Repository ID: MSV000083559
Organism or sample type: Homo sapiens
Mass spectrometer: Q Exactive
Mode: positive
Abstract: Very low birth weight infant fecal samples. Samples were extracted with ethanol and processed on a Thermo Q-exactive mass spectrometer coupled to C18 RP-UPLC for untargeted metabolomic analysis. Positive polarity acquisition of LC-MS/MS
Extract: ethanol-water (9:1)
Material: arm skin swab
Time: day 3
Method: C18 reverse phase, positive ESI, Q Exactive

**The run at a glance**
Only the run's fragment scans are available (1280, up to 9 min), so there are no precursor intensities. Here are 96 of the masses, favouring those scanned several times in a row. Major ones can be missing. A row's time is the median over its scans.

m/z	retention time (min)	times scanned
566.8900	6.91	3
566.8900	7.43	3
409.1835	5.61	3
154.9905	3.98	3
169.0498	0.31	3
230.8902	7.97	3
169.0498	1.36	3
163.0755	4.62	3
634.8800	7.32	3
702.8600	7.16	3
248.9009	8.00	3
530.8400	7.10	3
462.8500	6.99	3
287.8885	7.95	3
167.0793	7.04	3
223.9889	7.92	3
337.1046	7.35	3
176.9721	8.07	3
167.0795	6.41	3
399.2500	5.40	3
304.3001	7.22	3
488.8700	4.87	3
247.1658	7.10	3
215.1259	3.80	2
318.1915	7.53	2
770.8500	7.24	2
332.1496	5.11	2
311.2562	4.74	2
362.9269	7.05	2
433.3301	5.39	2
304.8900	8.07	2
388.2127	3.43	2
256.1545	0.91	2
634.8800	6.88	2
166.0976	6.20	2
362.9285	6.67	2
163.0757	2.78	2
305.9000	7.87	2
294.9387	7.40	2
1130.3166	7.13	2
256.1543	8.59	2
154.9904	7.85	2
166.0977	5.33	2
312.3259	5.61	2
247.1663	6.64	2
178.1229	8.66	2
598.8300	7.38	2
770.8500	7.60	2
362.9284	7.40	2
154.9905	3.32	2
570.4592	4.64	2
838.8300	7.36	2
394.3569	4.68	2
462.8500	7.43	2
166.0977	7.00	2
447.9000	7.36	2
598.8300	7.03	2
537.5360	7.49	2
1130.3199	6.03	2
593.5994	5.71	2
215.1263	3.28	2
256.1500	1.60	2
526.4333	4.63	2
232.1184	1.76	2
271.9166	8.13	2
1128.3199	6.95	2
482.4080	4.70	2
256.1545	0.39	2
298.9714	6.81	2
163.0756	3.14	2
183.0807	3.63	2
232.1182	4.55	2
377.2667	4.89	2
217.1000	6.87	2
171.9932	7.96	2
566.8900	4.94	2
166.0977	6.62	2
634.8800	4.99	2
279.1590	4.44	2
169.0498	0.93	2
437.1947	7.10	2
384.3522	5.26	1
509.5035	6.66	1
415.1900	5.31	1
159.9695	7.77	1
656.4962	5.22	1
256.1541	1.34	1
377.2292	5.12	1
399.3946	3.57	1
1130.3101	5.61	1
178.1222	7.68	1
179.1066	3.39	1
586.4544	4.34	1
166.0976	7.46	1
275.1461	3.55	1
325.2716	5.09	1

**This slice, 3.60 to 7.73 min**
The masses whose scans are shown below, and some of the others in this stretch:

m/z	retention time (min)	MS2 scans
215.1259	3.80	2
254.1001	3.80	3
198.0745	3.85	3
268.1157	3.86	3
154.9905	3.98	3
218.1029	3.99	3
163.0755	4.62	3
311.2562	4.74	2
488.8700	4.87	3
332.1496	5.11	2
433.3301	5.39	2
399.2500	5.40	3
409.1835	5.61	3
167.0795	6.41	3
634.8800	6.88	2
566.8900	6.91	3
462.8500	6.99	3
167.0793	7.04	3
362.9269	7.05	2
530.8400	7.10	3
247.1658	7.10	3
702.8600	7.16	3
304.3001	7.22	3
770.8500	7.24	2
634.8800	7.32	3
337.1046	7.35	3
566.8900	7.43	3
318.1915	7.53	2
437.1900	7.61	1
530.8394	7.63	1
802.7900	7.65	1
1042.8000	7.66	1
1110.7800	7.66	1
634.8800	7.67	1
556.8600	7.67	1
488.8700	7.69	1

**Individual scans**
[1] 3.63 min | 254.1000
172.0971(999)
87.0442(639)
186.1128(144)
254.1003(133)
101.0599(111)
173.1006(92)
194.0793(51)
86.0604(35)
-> Tentatively 2-[acetyl(2-acetyloxyethyl)amino]ethyl acetate, CC(=O)OCCN(CCOC(C)=O)C(C)=O (C10H17NO5, [M+Na]+). Estimated probability 0.65.
Candidates for C10H17NO5 [M+Na]+, with the chance of each:
  2-[acetyl(2-acetyloxyethyl)amino]ethyl acetate, CC(=O)OCCN(CCOC(C)=O)C(C)=O 65%
  something else 35%
Annotated peaks:
  87.0442 C4H7O2+
  101.0599 C5H9O2+
  172.0971 C8H14NO3+ loss of C2H3NaO2
  186.1128 C9H16NO3+ loss of CHNaO2
  194.0793 C8H13NNaO3+ loss of C2H4O2
  254.1003 C10H17NNaO5+ precursor

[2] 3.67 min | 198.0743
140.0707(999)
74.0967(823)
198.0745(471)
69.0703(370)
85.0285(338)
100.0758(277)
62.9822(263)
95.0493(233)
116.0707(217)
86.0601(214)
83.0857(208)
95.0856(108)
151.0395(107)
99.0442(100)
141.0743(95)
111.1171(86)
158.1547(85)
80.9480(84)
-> Small ions: 116.0707 C5H10NO2+, 95.0856 C7H11+, 86.0601 C4H8NO+, 85.0285 C4H5O2+, 83.0857 C6H11+, 74.0967 C4H12N+, 69.0703 C5H9+.

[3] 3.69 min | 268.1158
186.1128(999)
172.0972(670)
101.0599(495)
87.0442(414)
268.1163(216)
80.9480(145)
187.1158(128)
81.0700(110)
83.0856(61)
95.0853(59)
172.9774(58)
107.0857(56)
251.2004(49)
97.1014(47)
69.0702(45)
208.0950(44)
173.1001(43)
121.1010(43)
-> Small ions: 107.0857 C8H11+, 95.0853 C7H11+, 87.0442 C4H7O2+, 83.0856 C6H11+, 81.0700 C6H9+. Tentative formulas, best first: C11H17F3NO3+ 0.09.

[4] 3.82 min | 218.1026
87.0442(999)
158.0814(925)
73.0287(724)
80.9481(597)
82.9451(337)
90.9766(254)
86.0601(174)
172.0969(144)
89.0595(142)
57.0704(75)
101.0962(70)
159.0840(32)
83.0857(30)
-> Likely formula C9H15NO5 ([M+H]+, ion C9H16NO5+). Estimated probability 0.82.
Annotated peaks:
  57.0704 C4H9+
  73.0287 C3H5O2+
  86.0601 C4H8NO+
  87.0442 C4H7O2+
  89.0595 C4H9O2+
  101.0962 C6H13O+
  158.0814 C7H12NO3+ loss of C2H4O2
  172.0969 C8H14NO3+ loss of CH2O2

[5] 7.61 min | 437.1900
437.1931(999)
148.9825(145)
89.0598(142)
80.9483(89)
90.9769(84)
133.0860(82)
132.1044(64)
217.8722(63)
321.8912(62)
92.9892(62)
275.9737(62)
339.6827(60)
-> Ion formula probably C24H30NaO6+. This scan alone may not settle the call.

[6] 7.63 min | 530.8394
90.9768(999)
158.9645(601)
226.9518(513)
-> Likely salt cluster ion: C5H9O12Cl2Na7K+. Estimated probability 0.85.

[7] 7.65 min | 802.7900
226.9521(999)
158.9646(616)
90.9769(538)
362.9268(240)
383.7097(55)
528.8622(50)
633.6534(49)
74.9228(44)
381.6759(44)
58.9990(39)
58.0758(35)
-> Likely salt cluster ion: C9H13O20Cl2Na11K+. Estimated probability 0.70.

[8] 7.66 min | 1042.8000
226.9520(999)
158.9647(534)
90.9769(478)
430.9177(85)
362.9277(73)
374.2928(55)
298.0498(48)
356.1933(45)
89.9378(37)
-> Reads as salt cluster ion. Estimated probability 0.90.

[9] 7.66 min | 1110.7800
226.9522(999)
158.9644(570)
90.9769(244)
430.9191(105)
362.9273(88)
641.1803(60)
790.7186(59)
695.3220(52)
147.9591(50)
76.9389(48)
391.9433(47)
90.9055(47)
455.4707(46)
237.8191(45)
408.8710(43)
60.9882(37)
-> Likely salt cluster ion: C16H12O28F6Na15+. Estimated probability 0.89.

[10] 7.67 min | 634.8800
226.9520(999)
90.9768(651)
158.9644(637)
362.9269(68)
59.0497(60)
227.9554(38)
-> Reads as salt cluster ion. Estimated probability 0.80.

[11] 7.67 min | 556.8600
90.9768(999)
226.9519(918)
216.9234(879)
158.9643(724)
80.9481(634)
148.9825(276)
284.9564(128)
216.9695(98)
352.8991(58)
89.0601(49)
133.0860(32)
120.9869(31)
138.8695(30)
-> Reads as inorganic or metal-containing ion. Estimated probability 0.80.

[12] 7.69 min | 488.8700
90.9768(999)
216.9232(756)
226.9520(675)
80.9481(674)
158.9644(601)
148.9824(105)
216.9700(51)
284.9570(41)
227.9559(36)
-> Reads as inorganic or metal-containing ion. Estimated probability 0.80.

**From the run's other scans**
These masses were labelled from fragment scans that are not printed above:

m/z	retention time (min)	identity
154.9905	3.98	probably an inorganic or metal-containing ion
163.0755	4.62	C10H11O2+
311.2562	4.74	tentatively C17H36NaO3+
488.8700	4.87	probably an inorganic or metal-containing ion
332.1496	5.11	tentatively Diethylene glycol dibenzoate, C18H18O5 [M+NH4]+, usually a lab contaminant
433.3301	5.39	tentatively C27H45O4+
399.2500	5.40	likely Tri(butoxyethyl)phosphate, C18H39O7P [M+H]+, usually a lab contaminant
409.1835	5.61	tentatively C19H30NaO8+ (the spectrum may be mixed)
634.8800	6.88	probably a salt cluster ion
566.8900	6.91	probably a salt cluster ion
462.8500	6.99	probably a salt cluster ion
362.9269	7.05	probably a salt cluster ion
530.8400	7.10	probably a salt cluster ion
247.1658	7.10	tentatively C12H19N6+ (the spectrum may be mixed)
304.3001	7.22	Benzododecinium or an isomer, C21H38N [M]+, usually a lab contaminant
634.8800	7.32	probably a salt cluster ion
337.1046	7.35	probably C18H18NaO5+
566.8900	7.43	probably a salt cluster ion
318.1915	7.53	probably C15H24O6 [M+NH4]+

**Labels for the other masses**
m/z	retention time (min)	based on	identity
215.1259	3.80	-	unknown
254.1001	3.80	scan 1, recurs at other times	tentatively 2-[acetyl(2-acetyloxyethyl)amino]ethyl acetate, C10H17NO5 [M+Na]+, usually a lab contaminant (perhaps background, or a peak's tail)
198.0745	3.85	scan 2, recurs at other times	unknown (perhaps background, or a peak's tail)
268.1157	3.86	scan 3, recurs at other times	unknown (perhaps background, or a peak's tail)
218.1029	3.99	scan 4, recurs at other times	probably C9H15NO5 [M+H]+ (perhaps background, or a peak's tail)
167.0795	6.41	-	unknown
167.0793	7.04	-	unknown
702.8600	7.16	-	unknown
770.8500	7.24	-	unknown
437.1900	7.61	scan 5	tentatively C24H30NaO6+
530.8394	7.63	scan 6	probably a salt cluster ion
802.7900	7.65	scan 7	probably a salt cluster ion
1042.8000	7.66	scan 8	probably a salt cluster ion
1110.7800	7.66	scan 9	probably a salt cluster ion
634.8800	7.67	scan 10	probably a salt cluster ion
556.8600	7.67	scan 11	probably an inorganic or metal-containing ion
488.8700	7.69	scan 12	probably an inorganic or metal-containing ion